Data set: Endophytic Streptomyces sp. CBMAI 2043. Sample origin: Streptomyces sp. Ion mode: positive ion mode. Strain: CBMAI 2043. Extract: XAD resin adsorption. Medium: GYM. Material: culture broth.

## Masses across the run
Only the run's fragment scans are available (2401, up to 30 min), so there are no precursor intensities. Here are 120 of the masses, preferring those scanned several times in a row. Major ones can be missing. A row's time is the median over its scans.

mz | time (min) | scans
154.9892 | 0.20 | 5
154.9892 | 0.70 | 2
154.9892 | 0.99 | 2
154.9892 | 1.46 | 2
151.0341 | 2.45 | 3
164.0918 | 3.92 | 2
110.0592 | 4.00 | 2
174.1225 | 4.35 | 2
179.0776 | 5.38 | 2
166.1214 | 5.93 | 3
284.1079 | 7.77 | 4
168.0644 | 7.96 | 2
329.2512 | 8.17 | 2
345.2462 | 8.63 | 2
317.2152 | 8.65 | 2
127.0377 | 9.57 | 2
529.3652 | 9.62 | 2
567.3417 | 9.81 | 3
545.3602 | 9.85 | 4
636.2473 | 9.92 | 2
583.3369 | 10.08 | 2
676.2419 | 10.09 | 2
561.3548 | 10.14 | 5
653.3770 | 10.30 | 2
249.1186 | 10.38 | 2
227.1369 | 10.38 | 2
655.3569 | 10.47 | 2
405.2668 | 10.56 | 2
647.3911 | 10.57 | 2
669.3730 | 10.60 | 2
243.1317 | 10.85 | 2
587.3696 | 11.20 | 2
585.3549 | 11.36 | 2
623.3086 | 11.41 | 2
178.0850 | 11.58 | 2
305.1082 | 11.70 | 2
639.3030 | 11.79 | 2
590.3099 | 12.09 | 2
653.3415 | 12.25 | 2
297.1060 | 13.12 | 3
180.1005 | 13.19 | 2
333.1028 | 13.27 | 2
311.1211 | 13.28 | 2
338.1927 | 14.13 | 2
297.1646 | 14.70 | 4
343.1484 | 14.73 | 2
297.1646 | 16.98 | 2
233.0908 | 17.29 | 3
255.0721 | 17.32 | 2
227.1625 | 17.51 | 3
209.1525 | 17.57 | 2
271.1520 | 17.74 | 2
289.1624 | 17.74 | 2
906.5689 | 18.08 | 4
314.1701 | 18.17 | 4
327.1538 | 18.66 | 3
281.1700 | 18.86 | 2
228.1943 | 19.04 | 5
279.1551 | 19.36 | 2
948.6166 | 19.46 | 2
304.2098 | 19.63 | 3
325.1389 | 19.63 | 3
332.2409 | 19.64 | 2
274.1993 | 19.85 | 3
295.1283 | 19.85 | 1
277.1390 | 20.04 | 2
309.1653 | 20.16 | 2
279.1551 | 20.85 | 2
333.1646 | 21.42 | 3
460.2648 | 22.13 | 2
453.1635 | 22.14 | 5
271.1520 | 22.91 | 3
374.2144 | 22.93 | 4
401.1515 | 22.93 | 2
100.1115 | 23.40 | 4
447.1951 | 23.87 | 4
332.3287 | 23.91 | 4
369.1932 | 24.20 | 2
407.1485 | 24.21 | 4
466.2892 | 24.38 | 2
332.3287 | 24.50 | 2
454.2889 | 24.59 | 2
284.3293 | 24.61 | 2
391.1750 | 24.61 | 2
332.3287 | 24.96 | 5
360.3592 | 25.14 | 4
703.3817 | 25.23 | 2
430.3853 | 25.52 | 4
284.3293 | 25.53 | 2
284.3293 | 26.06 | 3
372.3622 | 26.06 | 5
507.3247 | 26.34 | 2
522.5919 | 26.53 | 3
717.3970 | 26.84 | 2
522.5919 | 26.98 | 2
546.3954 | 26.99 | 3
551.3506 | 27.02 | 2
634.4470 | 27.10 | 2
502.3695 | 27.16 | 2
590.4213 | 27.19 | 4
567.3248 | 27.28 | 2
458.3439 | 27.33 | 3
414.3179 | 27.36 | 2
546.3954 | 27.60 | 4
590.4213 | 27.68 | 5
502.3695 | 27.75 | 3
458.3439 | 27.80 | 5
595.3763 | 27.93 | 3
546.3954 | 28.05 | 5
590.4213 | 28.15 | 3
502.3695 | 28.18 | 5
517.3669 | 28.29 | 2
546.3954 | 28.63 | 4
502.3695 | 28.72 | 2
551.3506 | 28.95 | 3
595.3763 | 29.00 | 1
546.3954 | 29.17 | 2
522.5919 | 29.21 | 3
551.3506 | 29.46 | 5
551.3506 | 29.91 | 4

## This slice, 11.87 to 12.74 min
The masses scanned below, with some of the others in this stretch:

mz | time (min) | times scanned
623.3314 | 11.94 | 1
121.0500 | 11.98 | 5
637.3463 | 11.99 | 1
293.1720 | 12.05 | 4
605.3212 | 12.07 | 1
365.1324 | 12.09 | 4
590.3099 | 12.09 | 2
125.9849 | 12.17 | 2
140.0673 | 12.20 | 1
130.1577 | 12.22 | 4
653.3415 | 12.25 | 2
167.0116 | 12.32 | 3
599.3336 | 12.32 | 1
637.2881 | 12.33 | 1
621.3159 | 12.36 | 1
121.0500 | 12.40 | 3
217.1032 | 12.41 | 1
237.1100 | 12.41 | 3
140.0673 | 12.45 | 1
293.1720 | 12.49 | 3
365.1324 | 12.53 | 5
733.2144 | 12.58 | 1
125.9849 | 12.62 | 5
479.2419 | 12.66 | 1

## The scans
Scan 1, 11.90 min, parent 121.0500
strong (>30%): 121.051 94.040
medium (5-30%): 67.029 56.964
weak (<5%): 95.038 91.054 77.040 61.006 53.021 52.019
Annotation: [M+H]+ of C5H4N4; best candidate, uncertain: Purine, c1ncc2nc[nH]c2n1.
Peak formulas, by exact mass: 52.019: C3H2N+ (loss of C2H3N3); 67.029: C3H3N2+ (loss of C2H2N2); 94.040: C4H4N3+ (loss of HCN); 121.051: C5H5N4+ (precursor)
Chance of each structure for C5H4N4 [M+H]+: 69% Purine, c1ncc2nc[nH]c2n1; 3% 2,4,7,8-tetrazabicyclo[4.2.1]nona-1(8),2,4,6(9)-tetraene, C1=NC=Nc2cc1[nH]n2; 28% something else

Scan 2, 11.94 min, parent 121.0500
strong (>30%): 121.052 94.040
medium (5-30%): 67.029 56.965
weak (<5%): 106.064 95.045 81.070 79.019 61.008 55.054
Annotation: [M+H]+ of C5H4N4, probably Purine, c1ncc2nc[nH]c2n1.
Peak formulas, by exact mass: 67.029: C3H3N2+ (loss of C2H2N2); 94.040: C4H4N3+ (loss of HCN); 121.052: C5H5N4+ (precursor)
Chance of each structure for C5H4N4 [M+H]+: 70% Purine, c1ncc2nc[nH]c2n1; 3% 2,4,7,8-tetrazabicyclo[4.2.1]nona-1(8),2,4,6(9)-tetraene, C1=NC=Nc2cc1[nH]n2; 27% something else

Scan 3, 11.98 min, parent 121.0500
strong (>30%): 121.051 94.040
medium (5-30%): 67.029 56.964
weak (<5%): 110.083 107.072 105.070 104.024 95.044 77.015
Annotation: [M+H]+ of C5H4N4; best candidate, uncertain: Purine, c1ncc2nc[nH]c2n1.
Peak formulas, by exact mass: 67.029: C3H3N2+ (loss of C2H2N2); 94.040: C4H4N3+ (loss of HCN); 121.051: C5H5N4+ (precursor)
Chance of each structure for C5H4N4 [M+H]+: 69% Purine, c1ncc2nc[nH]c2n1; 3% 2,4,7,8-tetrazabicyclo[4.2.1]nona-1(8),2,4,6(9)-tetraene, C1=NC=Nc2cc1[nH]n2; 28% something else

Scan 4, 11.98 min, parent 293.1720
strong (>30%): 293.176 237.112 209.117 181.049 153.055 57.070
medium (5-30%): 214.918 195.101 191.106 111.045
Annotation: Best ion formula, uncertain: C17H25O4+. This scan alone may not settle the call.
Peak formulas, by exact mass: 57.070: C4H9+; 111.045: C6H7O2+; 153.055: C8H9O3+; 181.049: C9H9O4+; 191.106: C12H15O2+; 195.101: C11H15O3+ (loss of C6H10O); 209.117: C12H17O3+ (loss of C5H8O); 237.112: C13H17O4+ (loss of C4H8); 293.176: C17H25O4+ (precursor)

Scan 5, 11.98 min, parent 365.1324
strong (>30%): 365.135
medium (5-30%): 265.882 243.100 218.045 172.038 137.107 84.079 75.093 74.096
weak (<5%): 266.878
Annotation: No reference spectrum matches. No formula scored well. Fragments with one fitting formula: 137.107 C8H13N2+, 75.093 C3H11N2+, 74.096 C4H12N+.

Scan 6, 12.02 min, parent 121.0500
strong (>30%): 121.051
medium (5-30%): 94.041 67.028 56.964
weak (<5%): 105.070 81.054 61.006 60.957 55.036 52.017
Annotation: [M+H]+ of C5H4N4; best candidate, uncertain: Purine, c1ncc2nc[nH]c2n1. This scan alone may not settle the call.
Peak formulas, by exact mass: 67.028: C3H3N2+ (loss of C2H2N2); 94.041: C4H4N3+ (loss of HCN); 121.051: C5H5N4+ (precursor)
Chance of each structure for C5H4N4 [M+H]+: 67% Purine, c1ncc2nc[nH]c2n1; 5% 2-(1H-azirin-2-yl)-1,3,5-triazine, C1=C(c2ncncn2)N1; 5% 1H-pyrrolo[2,3-d]imidazol-5-imine, N=C1C=c2[nH]cnc2=N1; 3% 2,4,7,8-tetrazabicyclo[4.2.1]nona-1(8),2,4,6(9)-tetraene, C1=NC=Nc2cc1[nH]n2; 20% something else

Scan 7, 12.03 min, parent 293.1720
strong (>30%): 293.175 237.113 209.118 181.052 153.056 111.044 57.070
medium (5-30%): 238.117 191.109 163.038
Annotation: Best ion formula, uncertain: C17H25O4+. This scan alone may not settle the call.
Peak formulas, by exact mass: 57.070: C4H9+; 111.044: C6H7O2+; 163.038: C9H7O3+; 209.118: C12H17O3+ (loss of C5H8O); 237.113: C13H17O4+ (loss of C4H8); 293.175: C17H25O4+ (precursor)

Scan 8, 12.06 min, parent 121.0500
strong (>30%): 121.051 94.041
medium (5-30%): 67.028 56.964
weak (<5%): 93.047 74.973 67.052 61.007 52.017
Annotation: [M+H]+ of C5H4N4, probably Purine, c1ncc2nc[nH]c2n1.
Peak formulas, by exact mass: 67.028: C3H3N2+ (loss of C2H2N2); 94.041: C4H4N3+ (loss of HCN); 121.051: C5H5N4+ (precursor)
Chance of each structure for C5H4N4 [M+H]+: 70% Purine, c1ncc2nc[nH]c2n1; 3% 2,4,7,8-tetrazabicyclo[4.2.1]nona-1(8),2,4,6(9)-tetraene, C1=NC=Nc2cc1[nH]n2; 27% something else

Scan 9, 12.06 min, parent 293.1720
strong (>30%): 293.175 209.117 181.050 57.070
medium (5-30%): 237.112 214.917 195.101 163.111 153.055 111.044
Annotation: Best ion formula, uncertain: C17H25O4+. This scan alone may not settle the call.
Peak formulas, by exact mass: 57.070: C4H9+; 111.044: C6H7O2+; 153.055: C8H9O3+; 163.111: C11H15O+; 181.050: C9H9O4+; 195.101: C11H15O3+ (loss of C6H10O); 209.117: C12H17O3+ (loss of C5H8O); 237.112: C13H17O4+ (loss of C4H8); 293.175: C17H25O4+ (precursor)

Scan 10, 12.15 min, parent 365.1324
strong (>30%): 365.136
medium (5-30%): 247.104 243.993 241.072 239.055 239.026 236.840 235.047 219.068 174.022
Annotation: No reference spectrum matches. No formula scored well.

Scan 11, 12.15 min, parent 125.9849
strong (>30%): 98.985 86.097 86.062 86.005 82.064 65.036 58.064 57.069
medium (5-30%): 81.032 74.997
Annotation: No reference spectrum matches. No formula scored well.

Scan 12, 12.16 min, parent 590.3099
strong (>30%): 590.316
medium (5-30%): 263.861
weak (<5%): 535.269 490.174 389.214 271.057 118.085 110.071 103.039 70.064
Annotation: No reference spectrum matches. No formula scored well. Fragments with one fitting formula: 110.071 C5H8N3+, 103.039 C4H7O3+. Often a marker: 110.071 (histidine immonium); isomers are possible.

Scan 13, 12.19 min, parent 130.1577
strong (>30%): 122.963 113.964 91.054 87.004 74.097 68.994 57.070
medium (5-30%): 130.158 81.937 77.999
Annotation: Best ion formula, uncertain: C8H20N+. Much of the strong signal is not assigned to this ion.

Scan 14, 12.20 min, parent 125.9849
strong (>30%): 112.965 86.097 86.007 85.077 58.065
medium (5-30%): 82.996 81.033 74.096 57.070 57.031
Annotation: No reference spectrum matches. No formula scored well.

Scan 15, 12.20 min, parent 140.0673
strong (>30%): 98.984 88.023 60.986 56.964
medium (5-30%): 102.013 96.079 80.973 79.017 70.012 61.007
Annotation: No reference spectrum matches. No formula scored well. Losses from the precursor: CO2 to 96.079.

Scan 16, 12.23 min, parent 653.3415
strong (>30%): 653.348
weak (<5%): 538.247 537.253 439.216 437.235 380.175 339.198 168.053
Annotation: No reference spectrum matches. Tentative formulas, best first: C33H53N2O9S+, score 0.13.

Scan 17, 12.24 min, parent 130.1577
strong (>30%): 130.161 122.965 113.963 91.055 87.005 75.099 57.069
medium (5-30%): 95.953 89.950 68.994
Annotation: Best ion formula, uncertain: C8H20N+. Much of the strong signal is not assigned to this ion.

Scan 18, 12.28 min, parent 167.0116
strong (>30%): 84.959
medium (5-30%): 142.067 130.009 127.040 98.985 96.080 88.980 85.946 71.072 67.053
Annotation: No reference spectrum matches. No formula scored well.

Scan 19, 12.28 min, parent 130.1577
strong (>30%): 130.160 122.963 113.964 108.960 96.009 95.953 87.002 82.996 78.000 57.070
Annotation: Composition C8H20N+; not identified further. This scan alone may not settle the call. Much of the strong signal is not assigned to this ion.

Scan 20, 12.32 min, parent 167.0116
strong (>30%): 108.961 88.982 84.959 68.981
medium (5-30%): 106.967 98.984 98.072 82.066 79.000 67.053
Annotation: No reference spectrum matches. No formula scored well.

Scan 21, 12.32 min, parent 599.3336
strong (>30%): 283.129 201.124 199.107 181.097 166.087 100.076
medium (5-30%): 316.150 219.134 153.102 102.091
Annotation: Ion C27H47N6O9+, likely [M+H]+ of C27H46N6O9; structure open. Likely class: Macrolactams.
Peak formulas, by exact mass: 100.076: C5H10NO+; 102.091: C5H12NO+; 153.102: C8H13N2O+; 166.087: C9H12NO2+; 181.097: C9H13N2O2+; 199.107: C9H15N2O3+; 201.124: C9H17N2O3+; 219.134: C9H19N2O4+; 283.129: C13H19N2O5+; 316.150: C13H22N3O6+
Chance of each structure for C27H46N6O9 [M+H]+: 15% O=C1CCC(=O)N(O)CCCCCNC(=O)CCC(=O)N(O)CCCCCNC(=O)CCC(=O)N(O)CCCC=CN1 (in silico); 85% something else

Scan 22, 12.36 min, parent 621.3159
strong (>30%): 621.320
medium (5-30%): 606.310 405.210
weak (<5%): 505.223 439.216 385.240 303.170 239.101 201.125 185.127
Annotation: Appears at about the same time as scan 21, and together they fit one molecule, C27H46N6O9, as [M+H]+ there and [M+Na]+ here. That would make the ion C27H46N6NaO9+.
Peak formulas, by exact mass: 201.125: C12H18NaO+; 303.170: C17H23N2O3+; 621.320: C27H46N6NaO9+ (precursor)

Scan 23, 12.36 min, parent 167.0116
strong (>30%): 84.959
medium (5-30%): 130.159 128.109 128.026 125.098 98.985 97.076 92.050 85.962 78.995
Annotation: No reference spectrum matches. No formula scored well.

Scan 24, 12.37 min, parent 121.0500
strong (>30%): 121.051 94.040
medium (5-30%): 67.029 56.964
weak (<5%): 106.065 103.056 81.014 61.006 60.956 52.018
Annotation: [M+H]+ of C5H4N4; best candidate, uncertain: Purine, c1ncc2nc[nH]c2n1.
Peak formulas, by exact mass: 52.018: C3H2N+ (loss of C2H3N3); 67.029: C3H3N2+ (loss of C2H2N2); 94.040: C4H4N3+ (loss of HCN); 121.051: C5H5N4+ (precursor)
Chance of each structure for C5H4N4 [M+H]+: 69% Purine, c1ncc2nc[nH]c2n1; 3% 2,4,7,8-tetrazabicyclo[4.2.1]nona-1(8),2,4,6(9)-tetraene, C1=NC=Nc2cc1[nH]n2; 28% something else

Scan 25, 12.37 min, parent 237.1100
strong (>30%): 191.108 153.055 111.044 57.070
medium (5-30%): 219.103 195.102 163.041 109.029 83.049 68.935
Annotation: Composition C13H17O4+; not identified further.
Peak formulas, by exact mass: 57.070: C4H9+; 83.049: C5H7O+; 109.029: C6H5O2+; 111.044: C6H7O2+; 153.055: C8H9O3+ (loss of C5H8O); 195.102: C11H15O3+ (loss of C2H2O)

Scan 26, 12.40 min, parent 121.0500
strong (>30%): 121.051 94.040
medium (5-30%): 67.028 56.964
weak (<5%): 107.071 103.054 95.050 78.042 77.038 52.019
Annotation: Ion C5H5N4+, likely [M+H]+ of C5H4N4; structure open. This spectrum alone may not be enough to confirm it.
Peak formulas, by exact mass: 52.019: C3H2N+ (loss of C2H3N3); 67.028: C3H3N2+ (loss of C2H2N2); 94.040: C4H4N3+ (loss of HCN); 121.051: C5H5N4+ (precursor)
Chance of each structure for C5H4N4 [M+H]+: 51% Purine, c1ncc2nc[nH]c2n1; 49% something else

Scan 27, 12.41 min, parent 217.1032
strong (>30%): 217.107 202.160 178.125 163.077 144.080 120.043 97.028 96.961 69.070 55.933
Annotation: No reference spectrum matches. No formula scored well.

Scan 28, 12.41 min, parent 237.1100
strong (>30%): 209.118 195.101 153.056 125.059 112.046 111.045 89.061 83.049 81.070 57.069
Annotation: Composition C13H17O4+; not identified further.
Peak formulas, by exact mass: 57.069: C4H9+; 81.070: C6H9+; 83.049: C5H7O+; 89.061: C4H9O2+; 111.045: C6H7O2+; 125.059: C7H9O2+; 153.056: C8H9O3+ (loss of C5H8O); 195.101: C11H15O3+ (loss of C2H2O); 209.118: C12H17O3+ (loss of CO)
Chance of each structure for C13H16O4 [M+H]+: 14% COc1cc2c(cc1OC)C(=O)CC(C)(C)O2; 86% something else

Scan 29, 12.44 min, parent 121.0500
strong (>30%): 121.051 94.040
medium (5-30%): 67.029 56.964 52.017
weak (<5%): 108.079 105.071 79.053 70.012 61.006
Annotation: [M+H]+ of C5H4N4; best candidate, uncertain: Purine, c1ncc2nc[nH]c2n1.
Peak formulas, by exact mass: 52.017: C3H2N+ (loss of C2H3N3); 67.029: C3H3N2+ (loss of C2H2N2); 94.040: C4H4N3+ (loss of HCN); 121.051: C5H5N4+ (precursor)
Chance of each structure for C5H4N4 [M+H]+: 69% Purine, c1ncc2nc[nH]c2n1; 3% 2,4,7,8-tetrazabicyclo[4.2.1]nona-1(8),2,4,6(9)-tetraene, C1=NC=Nc2cc1[nH]n2; 28% something else

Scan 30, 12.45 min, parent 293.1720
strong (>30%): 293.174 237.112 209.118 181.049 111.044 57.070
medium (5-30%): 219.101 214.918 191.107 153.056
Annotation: Best ion formula, uncertain: C17H25O4+. This scan alone may not settle the call.
Peak formulas, by exact mass: 57.070: C4H9+; 111.044: C6H7O2+; 153.056: C8H9O3+; 181.049: C9H9O4+; 191.107: C12H15O2+; 209.118: C12H17O3+ (loss of C5H8O); 219.101: C13H15O3+ (loss of C4H10O); 237.112: C13H17O4+ (loss of C4H8); 293.174: C17H25O4+ (precursor)

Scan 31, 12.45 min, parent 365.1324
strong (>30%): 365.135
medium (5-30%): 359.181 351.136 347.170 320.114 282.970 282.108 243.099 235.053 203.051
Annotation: Best ion formula, uncertain: C20H22NaO5+.

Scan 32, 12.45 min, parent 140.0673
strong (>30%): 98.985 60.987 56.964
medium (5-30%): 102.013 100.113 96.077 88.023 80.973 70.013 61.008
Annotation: Best ion formula, uncertain: C5H11NNaO2+. This spectrum alone may not be enough to confirm it. Much of the strong signal is not assigned to this ion.

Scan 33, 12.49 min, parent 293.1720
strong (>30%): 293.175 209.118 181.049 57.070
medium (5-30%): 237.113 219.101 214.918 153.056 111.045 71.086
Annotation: Best ion formula, uncertain: C17H25O4+. This scan alone may not settle the call.
Peak formulas, by exact mass: 57.070: C4H9+; 71.086: C5H11+; 153.056: C8H9O3+; 181.049: C9H9O4+; 209.118: C12H17O3+ (loss of C5H8O); 219.101: C13H15O3+ (loss of C4H10O); 237.113: C13H17O4+ (loss of C4H8); 293.175: C17H25O4+ (precursor)

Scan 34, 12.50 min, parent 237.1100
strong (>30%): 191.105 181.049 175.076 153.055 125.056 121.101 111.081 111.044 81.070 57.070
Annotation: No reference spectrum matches. No formula scored well. Losses from the precursor: C4H8 to 181.049. Fragments with one fitting formula: 121.101 C9H13+, 111.081 C7H11O+, 111.044 C6H7O2+, 81.070 C6H9+, 57.070 C4H9+.

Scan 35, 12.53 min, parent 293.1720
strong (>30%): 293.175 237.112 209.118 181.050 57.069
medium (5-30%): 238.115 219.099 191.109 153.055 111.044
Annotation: Best ion formula, uncertain: C17H25O4+. This scan alone may not settle the call.
Peak formulas, by exact mass: 57.069: C4H9+; 111.044: C6H7O2+; 153.055: C8H9O3+; 181.050: C9H9O4+; 209.118: C12H17O3+ (loss of C5H8O); 237.112: C13H17O4+ (loss of C4H8); 293.175: C17H25O4+ (precursor)

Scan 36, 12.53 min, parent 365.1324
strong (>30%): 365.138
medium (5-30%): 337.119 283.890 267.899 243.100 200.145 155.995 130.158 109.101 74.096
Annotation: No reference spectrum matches. No formula scored well. Fragments with one fitting formula: 130.158 C8H20N+, 109.101 C8H13+, 74.096 C4H12N+.

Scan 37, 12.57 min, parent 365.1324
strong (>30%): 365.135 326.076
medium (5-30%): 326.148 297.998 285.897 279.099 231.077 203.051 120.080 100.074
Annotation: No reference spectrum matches. No formula scored well. Fragments with one fitting formula: 120.080 C8H10N+. Often a marker: 120.080 (phenylalanine immonium); isomers are possible.

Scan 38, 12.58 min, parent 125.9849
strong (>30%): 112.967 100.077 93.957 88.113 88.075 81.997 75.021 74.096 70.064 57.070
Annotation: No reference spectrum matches. No formula scored well. Losses from the precursor: CO2 to 81.997.

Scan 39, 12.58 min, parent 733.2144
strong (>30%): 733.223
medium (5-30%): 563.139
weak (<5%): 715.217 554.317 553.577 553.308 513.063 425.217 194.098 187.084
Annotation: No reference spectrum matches. No formula scored well.

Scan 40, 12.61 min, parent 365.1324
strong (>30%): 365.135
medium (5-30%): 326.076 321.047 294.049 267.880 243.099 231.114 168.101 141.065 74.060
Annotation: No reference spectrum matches. No formula scored well. Fragments with one fitting formula: 74.060 C3H8NO+.

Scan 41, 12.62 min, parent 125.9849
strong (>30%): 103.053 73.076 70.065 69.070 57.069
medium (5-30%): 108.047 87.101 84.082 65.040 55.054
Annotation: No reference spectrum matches. No formula scored well.

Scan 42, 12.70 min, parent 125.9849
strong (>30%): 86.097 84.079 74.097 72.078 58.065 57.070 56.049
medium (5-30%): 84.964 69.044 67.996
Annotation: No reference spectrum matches. No formula scored well.

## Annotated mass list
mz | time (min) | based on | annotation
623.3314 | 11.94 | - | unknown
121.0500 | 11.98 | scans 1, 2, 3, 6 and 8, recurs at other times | likely Purine, C5H4N4 [M+H]+ (perhaps background, or a peak's tail)
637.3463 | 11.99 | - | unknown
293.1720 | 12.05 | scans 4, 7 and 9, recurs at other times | tentatively C17H25O4+ (perhaps background, or a peak's tail)
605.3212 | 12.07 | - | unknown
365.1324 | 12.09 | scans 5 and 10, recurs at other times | unknown (perhaps background, or a peak's tail)
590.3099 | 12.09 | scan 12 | unknown
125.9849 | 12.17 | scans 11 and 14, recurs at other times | unknown (perhaps background, or a peak's tail)
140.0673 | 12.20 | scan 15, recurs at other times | unknown (perhaps background, or a peak's tail)
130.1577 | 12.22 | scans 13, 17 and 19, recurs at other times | tentatively C8H20N+ (the spectrum may be mixed) (perhaps background, or a peak's tail)
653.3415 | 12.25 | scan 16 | unknown
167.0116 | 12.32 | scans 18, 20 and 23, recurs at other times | unknown (perhaps background, or a peak's tail)
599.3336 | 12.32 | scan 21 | probably C27H46N6O9 [M+H]+
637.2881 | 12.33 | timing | probably [M+K]+ of the molecule that gives 599.3336 (C27H46N6O9)
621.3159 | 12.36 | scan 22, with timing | probably [M+Na]+ of the molecule that gives 599.3336 (C27H46N6O9)
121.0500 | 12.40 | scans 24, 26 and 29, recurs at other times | tentatively Purine, C5H4N4 [M+H]+ (perhaps background, or a peak's tail)
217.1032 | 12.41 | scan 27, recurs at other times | unknown (perhaps background, or a peak's tail)
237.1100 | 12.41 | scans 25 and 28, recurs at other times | C13H17O4+ (perhaps background, or a peak's tail)
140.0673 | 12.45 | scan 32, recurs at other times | tentatively C5H11NNaO2+ (the spectrum may be mixed) (perhaps background, or a peak's tail)
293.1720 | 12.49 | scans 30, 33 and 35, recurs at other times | tentatively C17H25O4+ (perhaps background, or a peak's tail)
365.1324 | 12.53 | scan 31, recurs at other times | tentatively C20H22NaO5+ (perhaps background, or a peak's tail)
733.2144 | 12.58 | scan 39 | unknown
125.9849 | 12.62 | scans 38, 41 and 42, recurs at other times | unknown (perhaps background, or a peak's tail)
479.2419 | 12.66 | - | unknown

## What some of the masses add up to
- At 12.32 min, 3 masses probably come from one molecule, C27H46N6O9: 599.3336 [M+H]+, 621.3159 [M+Na]+ and 637.2881 [M+K]+.